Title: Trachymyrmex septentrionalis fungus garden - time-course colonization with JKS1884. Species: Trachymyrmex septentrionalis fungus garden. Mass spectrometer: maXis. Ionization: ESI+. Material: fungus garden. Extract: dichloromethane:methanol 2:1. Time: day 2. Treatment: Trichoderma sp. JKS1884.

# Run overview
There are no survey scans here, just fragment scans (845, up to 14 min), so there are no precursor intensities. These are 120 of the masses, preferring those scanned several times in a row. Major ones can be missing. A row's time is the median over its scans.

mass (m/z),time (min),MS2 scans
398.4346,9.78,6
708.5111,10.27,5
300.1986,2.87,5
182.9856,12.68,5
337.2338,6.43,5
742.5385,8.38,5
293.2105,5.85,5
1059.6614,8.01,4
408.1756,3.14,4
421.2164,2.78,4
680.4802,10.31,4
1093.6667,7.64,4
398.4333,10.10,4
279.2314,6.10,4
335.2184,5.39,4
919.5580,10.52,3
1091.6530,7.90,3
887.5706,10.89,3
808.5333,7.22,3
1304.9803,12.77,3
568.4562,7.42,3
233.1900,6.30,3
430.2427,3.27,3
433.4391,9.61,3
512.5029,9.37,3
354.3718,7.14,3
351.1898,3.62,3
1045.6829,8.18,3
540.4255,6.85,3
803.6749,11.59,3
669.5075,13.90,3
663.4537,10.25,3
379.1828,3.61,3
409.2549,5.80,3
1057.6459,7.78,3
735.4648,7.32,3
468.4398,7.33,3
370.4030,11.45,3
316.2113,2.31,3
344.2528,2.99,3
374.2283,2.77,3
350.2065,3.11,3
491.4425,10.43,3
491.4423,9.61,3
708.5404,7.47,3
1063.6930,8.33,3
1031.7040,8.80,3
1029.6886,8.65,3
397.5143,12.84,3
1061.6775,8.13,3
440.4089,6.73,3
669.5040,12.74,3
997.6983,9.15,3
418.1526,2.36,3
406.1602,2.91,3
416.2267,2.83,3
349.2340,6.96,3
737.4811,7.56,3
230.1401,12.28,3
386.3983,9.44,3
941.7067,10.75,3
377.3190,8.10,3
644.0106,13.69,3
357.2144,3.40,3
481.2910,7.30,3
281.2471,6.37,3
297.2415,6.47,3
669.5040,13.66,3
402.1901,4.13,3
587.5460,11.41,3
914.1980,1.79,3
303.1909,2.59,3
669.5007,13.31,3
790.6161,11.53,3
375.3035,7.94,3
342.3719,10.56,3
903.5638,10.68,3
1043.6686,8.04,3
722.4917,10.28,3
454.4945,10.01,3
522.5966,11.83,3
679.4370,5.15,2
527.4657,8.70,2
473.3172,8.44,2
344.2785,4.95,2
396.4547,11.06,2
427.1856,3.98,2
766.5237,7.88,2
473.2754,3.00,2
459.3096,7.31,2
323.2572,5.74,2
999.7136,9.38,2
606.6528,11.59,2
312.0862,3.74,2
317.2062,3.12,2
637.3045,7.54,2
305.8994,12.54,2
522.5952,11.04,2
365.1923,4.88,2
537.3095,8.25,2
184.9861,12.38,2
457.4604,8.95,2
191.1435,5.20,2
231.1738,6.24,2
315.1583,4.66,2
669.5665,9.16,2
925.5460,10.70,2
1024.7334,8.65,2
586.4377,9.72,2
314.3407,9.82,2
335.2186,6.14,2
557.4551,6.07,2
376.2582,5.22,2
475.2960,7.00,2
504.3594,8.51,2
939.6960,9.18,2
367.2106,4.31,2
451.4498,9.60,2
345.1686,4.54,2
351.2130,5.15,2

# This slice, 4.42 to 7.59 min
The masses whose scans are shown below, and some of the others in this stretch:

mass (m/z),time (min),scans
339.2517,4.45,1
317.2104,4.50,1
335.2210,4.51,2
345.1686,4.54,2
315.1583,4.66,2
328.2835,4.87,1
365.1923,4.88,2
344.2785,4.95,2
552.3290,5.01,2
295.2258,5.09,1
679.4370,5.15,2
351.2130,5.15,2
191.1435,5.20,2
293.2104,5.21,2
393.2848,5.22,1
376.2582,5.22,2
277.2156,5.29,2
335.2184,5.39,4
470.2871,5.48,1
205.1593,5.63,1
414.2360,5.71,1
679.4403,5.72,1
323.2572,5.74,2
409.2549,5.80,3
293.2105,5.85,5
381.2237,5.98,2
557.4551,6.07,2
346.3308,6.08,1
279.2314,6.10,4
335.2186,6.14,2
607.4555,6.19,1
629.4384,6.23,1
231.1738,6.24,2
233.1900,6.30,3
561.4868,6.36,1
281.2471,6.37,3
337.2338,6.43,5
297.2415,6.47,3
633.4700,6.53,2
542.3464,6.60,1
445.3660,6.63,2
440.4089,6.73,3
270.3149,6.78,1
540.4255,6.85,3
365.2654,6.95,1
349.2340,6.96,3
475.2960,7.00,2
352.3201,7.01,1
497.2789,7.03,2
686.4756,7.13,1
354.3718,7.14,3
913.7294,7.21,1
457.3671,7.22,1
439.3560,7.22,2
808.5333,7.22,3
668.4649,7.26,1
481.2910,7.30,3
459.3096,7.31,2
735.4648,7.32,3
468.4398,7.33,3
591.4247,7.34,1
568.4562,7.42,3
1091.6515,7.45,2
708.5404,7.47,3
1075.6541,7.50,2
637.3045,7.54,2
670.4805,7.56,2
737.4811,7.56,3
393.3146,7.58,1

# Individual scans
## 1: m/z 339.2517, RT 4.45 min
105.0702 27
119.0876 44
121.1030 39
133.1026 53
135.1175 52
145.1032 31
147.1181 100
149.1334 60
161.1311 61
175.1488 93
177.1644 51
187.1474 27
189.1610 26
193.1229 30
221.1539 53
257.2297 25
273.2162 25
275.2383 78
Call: Ion formula C20H35O4+; adduct and structure open. Estimated probability 1.00. Class: Prenol lipids.
Annotated peaks: 105.0702 C8H9+; 133.1026 C10H13+; 135.1175 C10H15+; 147.1181 C11H15+; 149.1334 C11H17+; 175.1488 C13H19+; 177.1644 C13H21+; 193.1229 C12H17O2+; 221.1539 C14H21O2+; 275.2383 C19H31O+ (CH2O2 + H2O lost)

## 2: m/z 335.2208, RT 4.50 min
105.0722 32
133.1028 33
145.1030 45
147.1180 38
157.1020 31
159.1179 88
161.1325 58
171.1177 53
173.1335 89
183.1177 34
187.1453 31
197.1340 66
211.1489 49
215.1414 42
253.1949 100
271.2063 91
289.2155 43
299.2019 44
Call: Likely formula C20H30O4 ([M+H]+, ion C20H31O4+). Estimated probability 0.87.
Annotated peaks: 133.1028 C10H13+; 145.1030 C11H13+; 147.1180 C11H15+; 157.1020 C12H13+; 159.1179 C12H15+; 161.1325 C12H17+; 171.1177 C13H15+; 173.1335 C13H17+; 183.1177 C14H15+; 253.1949 C19H25+; 271.2063 C19H27O+ (CH2O2 + H2O lost); 299.2019 C20H27O2+ (2 H2O lost)

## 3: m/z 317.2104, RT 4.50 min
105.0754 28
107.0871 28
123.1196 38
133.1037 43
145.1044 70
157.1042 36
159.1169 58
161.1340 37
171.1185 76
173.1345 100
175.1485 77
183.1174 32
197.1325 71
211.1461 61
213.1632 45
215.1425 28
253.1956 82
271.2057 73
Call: Comes out with scan 2, and together they fit one molecule, C20H30O4, as [M+H]+ there and [M+H-H2O]+ here. The ion is then C20H29O3+.
Annotated peaks: 107.0871 C8H11+; 159.1169 C12H15+; 161.1340 C12H17+; 171.1185 C13H15+; 173.1345 C13H17+; 175.1485 C13H19+; 183.1174 C14H15+; 197.1325 C15H17+; 253.1956 C19H25+ (CH2O2 + H2O lost); 271.2057 C19H27O+ (CH2O2 lost)

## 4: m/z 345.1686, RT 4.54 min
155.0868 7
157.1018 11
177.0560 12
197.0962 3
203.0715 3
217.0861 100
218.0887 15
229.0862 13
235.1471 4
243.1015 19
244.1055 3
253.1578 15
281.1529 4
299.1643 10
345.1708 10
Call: Likely formula C20H24O5 ([M+H]+, ion C20H25O5+). Estimated probability 0.97. Class: Prenol lipids.
Annotated peaks: 155.0868 C12H11+; 157.1018 C12H13+; 177.0560 C10H9O3+; 217.0861 C13H13O3+; 229.0862 C14H13O3+; 243.1015 C15H15O3+; 299.1643 C19H23O3+ (CH2O2 lost); 345.1708 C20H25O5+ (precursor)
Ranked candidates for C20H24O5 [M+H]+: CC(C(=O)O)c1ccc2c(c1)C(=O)CC1C(C)(C(=O)O)CCCC21C (in silico) 0.19; CC1(C(=O)O)CCCC2(C)C3=C(CCC12)C(=O)C1=C(CC3)C(=O)OC1 0.05; none of these 0.76

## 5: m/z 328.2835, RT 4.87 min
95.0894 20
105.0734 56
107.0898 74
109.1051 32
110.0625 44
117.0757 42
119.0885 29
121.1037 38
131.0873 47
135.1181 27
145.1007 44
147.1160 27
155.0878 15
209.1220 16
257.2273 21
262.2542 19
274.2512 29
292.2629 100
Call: Ion formula C19H38NO3+; adduct and structure open. Some main peaks are unassigned, so the spectrum may be mixed.

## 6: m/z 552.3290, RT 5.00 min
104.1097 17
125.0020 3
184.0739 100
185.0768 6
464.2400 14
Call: Likely formula C26H50NO9P ([M+H]+, ion C26H51NO9P+). Estimated probability 0.98. Class: Glycerophospholipids.
Annotated peaks: 184.0739 C5H15NO4P+; 464.2400 C21H39NO8P+ (C5H12O lost)

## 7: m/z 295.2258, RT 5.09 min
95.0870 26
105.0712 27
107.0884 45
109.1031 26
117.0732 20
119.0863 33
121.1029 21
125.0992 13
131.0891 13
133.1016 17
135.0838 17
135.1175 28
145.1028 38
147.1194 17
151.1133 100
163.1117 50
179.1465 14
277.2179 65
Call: Ion formula C18H31O3+; adduct and structure open. Estimated probability 1.00.
Annotated peaks: 95.0870 C7H11+; 105.0712 C8H9+; 119.0863 C9H11+; 133.1016 C10H13+; 135.1175 C10H15+; 145.1028 C11H13+; 151.1133 C10H15O+; 163.1117 C11H15O+; 277.2179 C18H29O2+ (H2O lost)

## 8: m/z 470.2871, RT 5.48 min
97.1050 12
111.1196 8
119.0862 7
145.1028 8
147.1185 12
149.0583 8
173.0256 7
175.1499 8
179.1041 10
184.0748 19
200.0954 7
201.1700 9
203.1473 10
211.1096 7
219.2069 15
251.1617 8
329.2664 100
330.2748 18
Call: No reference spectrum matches. No confident formula. Low-mass fragments fit 147.1185 C11H15+, 145.1028 C11H13+, 119.0862 C9H11+.

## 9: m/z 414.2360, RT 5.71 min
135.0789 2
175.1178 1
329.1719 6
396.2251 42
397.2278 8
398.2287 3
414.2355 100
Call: Best ion formula, uncertain: C21H33N3NaO4+. Another ion of the same compound would help confirm this. Estimated probability 0.76.
Annotated peaks: 135.0789 C7H12NaO+; 396.2251 C21H31N3NaO3+ (H2O lost); 414.2355 C21H33N3NaO4+ (precursor)

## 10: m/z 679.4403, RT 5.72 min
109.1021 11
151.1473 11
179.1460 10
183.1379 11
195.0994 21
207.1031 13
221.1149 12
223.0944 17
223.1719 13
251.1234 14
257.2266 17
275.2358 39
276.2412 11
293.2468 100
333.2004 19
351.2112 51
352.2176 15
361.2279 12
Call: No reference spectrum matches. No confident formula. Low-mass fragments fit 109.1021 C8H13+.

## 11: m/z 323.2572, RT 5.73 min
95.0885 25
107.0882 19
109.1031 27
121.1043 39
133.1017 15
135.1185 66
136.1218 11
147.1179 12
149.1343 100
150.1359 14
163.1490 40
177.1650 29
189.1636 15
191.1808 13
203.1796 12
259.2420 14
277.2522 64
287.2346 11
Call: C20H34O3, [M+H]+: Imbricatolic Acid or an isomer (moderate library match). OC(=O)C1(C)CCCC2(C)C(CCC(C)CCO)C(=C)CCC12.
Annotated peaks: 133.1017 C10H13+; 135.1185 C10H15+; 147.1179 C11H15+; 149.1343 C11H17+; 163.1490 C12H19+; 177.1650 C13H21+; 189.1636 C14H21+; 191.1808 C14H23+; 203.1796 C15H23+; 259.2420 C19H31+ (CH2O2 + H2O lost); 277.2522 C19H33O+ (CH2O2 lost)

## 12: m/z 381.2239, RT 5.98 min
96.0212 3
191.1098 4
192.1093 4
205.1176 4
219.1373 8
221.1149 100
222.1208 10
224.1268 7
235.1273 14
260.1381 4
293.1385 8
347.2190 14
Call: Likely formula C19H34O6 ([M+Na]+, ion C19H34NaO6+). This scan alone may not settle the call. Estimated probability 0.85.
Annotated peaks: 219.1373 C12H20NaO2+; 221.1149 C11H18NaO3+; 293.1385 C14H22NaO5+ (C5H12O lost)
Ranked candidates for C19H34O6 [M+Na]+: CCCCCC(OO)C1CC(C=CCCCCCCC(=O)OC)OO1 (in silico) 0.09; none of these 0.91

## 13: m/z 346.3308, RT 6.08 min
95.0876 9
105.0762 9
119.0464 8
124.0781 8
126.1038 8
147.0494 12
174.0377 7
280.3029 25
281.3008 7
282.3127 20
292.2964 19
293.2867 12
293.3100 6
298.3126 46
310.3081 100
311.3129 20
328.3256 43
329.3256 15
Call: Best ion formula, uncertain: C20H44NO3+. This scan alone may not settle the call.

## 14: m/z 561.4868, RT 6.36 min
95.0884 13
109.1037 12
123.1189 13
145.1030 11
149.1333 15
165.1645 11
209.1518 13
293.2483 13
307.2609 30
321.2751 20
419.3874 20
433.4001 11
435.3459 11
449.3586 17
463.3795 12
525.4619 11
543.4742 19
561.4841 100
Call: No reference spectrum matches. No confident formula. Low-mass fragments fit 165.1645 C12H21+, 149.1333 C11H17+, 145.1030 C11H13+.

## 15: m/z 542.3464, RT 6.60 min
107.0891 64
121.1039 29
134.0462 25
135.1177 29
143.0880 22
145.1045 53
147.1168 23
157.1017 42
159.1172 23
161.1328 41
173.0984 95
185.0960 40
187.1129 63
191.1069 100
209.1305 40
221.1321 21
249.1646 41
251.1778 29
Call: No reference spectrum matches. No confident formula. Low-mass fragments fit 161.1328 C12H17+, 159.1172 C12H15+, 157.1017 C12H13+, 135.1177 C10H15+.

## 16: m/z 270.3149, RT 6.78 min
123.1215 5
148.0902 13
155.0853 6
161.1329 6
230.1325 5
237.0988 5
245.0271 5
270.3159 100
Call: Best ion formula, uncertain: C18H40N+.

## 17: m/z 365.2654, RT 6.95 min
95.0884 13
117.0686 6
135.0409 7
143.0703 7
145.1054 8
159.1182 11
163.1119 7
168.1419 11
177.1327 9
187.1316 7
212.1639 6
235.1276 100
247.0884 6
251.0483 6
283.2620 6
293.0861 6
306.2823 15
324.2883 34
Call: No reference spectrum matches. No confident formula. Low-mass fragments fit 159.1182 C12H15+.

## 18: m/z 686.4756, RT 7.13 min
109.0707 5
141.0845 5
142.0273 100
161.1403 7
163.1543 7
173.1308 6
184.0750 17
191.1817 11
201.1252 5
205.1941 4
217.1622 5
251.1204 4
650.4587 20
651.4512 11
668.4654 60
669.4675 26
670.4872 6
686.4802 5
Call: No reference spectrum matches. No confident formula. Mass differences fit 2 H2O to 650.4587. Low-mass fragments fit 161.1403 C6H17N4O+.

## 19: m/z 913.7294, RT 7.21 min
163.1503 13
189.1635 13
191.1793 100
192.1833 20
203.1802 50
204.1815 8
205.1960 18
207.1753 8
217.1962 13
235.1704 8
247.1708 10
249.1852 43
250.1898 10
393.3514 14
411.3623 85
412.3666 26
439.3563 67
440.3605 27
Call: Ion formula C60H97O6+; adduct and structure open. Estimated probability 0.96.
Annotated peaks: 191.1793 C14H23+; 203.1802 C15H23+; 205.1960 C15H25+; 207.1753 C14H23O+; 217.1962 C16H25+; 235.1704 C15H23O2+; 247.1708 C16H23O2+; 249.1852 C16H25O2+; 393.3514 C29H45+; 411.3623 C29H47O+

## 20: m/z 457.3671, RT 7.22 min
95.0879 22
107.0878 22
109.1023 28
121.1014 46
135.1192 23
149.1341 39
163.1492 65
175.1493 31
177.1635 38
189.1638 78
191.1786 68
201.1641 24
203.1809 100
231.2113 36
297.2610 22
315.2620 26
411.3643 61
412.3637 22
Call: Likely formula C30H48O3 ([M+H]+, ion C30H49O3+). Estimated probability 0.93. Class: Prenol lipids.
Annotated peaks: 109.1023 C8H13+; 121.1014 C9H13+; 149.1341 C11H17+; 163.1492 C12H19+; 175.1493 C13H19+; 177.1635 C13H21+; 189.1638 C14H21+; 201.1641 C15H21+; 203.1809 C15H23+; 231.2113 C17H27+; 297.2610 C22H33+; 411.3643 C29H47O+ (CH2O2 lost)

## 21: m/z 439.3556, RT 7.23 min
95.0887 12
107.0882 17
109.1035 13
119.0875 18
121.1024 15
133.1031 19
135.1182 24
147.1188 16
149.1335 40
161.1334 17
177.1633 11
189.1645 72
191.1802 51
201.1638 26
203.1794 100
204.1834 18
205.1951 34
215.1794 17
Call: Comes out with scan 20, and together they fit one molecule, C30H48O3, as [M+H]+ there and [M+H-H2O]+ here. So this ion is probably C30H47O2+.
Annotated peaks: 121.1024 C9H13+; 135.1182 C10H15+; 149.1335 C11H17+; 161.1334 C12H17+; 189.1645 C14H21+; 191.1802 C14H23+; 201.1638 C15H21+; 203.1794 C15H23+; 205.1951 C15H25+; 215.1794 C16H23+

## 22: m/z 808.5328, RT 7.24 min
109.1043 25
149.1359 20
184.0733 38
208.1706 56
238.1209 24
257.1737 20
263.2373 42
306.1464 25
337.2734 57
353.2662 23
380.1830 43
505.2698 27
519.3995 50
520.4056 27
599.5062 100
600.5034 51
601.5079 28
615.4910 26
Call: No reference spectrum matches. No confident formula.

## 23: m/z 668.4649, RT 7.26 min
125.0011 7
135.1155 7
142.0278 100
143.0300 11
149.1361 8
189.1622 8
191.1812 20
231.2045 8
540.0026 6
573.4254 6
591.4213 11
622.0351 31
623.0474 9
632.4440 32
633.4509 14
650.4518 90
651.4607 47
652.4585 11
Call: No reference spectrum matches. Candidate ion formulas, none certain: C35H68NNaO7P+ 0.15.

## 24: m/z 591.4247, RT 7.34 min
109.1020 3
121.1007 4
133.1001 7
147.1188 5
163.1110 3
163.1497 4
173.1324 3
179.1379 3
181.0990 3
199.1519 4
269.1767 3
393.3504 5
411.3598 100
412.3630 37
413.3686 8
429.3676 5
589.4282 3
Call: Best ion formula, uncertain: C35H59O7+. This scan alone may not settle the call.

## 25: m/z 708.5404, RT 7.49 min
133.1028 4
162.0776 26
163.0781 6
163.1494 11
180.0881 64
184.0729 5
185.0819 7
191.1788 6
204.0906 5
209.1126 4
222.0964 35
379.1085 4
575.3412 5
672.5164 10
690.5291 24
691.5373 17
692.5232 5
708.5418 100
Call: Tentatively Bacteriohopanetetrol carbapseudopentose ether, CC(CCC(O)C(O)C(O)COC1C(N)C(O)C(O)C1(O)CO)C1CCC2(C)C1CCC1(C)C2CCC2C3(C)CCCC(C)(C)C3CCC21C (C41H73NO8, [M+H]+). Estimated probability 0.52. Class: Prenol lipids.
Annotated peaks: 133.1028 C10H13+; 162.0776 C6H12NO4+; 163.1494 C12H19+; 180.0881 C6H14NO5+; 185.0819 C9H13O4+; 691.5373 C41H73NO7+•; 708.5418 C41H74NO8+ (precursor)
Ranked candidates for C41H73NO8 [M+H]+: Bacteriohopanetetrol carbapseudopentose ether, CC(CCC(O)C(O)C(O)COC1C(N)C(O)C(O)C1(O)CO)C1CCC2(C)C1CCC1(C)C2CCC2C3(C)CCCC(C)(C)C3CCC21C 0.52; none of these 0.48

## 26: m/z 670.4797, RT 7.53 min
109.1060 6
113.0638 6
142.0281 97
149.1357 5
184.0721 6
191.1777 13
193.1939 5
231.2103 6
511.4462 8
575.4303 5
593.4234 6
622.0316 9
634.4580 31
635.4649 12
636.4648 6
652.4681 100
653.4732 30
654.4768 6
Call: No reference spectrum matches. Candidate ion formulas, none certain: C35H70NNaO7P+ 0.44.

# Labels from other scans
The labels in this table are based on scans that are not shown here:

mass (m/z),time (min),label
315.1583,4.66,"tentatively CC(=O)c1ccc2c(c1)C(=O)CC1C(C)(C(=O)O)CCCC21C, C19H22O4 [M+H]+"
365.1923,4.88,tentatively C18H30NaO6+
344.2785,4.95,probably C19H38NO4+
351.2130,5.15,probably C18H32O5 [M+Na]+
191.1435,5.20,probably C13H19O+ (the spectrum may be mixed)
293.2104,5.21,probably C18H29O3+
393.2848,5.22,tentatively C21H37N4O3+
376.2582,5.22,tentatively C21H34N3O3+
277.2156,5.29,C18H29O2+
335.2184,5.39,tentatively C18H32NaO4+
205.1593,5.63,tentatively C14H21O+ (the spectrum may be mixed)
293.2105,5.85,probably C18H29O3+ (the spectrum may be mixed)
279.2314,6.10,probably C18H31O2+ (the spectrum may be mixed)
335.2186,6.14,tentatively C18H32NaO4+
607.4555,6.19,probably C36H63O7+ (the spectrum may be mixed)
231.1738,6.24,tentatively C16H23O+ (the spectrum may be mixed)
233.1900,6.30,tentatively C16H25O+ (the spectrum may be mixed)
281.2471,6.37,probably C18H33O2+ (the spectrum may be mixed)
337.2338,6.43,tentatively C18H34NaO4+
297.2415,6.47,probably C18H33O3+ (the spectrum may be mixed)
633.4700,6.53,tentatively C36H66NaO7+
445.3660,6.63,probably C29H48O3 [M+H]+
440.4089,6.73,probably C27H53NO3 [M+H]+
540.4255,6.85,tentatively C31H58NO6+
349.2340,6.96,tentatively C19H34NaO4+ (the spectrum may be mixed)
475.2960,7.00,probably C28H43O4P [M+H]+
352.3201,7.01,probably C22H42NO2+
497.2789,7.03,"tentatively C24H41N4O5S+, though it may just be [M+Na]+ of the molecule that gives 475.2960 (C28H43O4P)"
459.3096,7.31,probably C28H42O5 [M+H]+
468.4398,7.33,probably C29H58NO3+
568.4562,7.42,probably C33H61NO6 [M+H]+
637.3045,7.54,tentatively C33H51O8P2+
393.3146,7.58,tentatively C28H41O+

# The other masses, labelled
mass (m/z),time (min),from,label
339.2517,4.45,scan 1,C20H35O4+
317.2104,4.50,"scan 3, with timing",probably [M+H-H2O]+ of the molecule that gives 335.2210 (C20H30O4)
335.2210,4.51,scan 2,probably C20H30O4 [M+H]+
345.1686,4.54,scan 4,probably C20H24O5 [M+H]+
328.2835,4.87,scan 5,probably C19H38NO3+ (the spectrum may be mixed)
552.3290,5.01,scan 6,probably C26H50NO9P [M+H]+
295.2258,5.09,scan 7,C18H31O3+
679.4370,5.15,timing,probably [2M+Na]+ of the molecule that gives 351.2130 (C18H32O5)
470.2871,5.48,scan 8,unknown
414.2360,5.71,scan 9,tentatively C21H33N3NaO4+
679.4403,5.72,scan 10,unknown
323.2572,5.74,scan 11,"tentatively Imbricatolic Acid or an isomer, C20H34O3 [M+H]+"
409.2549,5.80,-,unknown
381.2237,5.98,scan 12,probably C19H34O6 [M+Na]+
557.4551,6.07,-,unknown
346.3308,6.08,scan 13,tentatively C20H44NO3+
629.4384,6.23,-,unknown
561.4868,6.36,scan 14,unknown
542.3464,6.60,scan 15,unknown
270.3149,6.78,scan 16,tentatively C18H40N+
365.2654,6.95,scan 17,unknown
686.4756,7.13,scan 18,unknown
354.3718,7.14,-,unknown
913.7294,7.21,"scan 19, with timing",probably [2M+H]+ of the molecule that gives 457.3671 (C30H48O3)
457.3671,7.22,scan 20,probably C30H48O3 [M+H]+
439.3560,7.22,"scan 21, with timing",probably [M+H-H2O]+ of the molecule that gives 457.3671 (C30H48O3)
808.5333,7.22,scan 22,unknown
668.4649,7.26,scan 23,unknown
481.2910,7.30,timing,probably [M+Na]+ of the molecule that gives 459.3096 (C28H42O5)
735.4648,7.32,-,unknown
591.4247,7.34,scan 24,tentatively C35H59O7+
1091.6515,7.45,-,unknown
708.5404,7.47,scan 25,"tentatively Bacteriohopanetetrol carbapseudopentose ether, C41H73NO8 [M+H]+"
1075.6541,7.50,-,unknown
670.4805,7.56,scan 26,unknown
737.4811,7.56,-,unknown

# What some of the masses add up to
- At 4.51 min, 2 masses probably come from one molecule, C20H30O4: 335.2210 [M+H]+ and 317.2104 [M+H-H2O]+.
- At 5.15 min, 2 masses probably come from one molecule, C18H32O5: 351.2130 [M+Na]+ and 679.4370 [2M+Na]+.
- At 7.22 min, 3 masses probably come from one molecule, C30H48O3: 457.3671 [M+H]+, 439.3560 [M+H-H2O]+ and 913.7294 [2M+H]+.
- At 7.31 min, 2 masses probably come from one molecule, C28H42O5: 459.3096 [M+H]+ and 481.2910 [M+Na]+.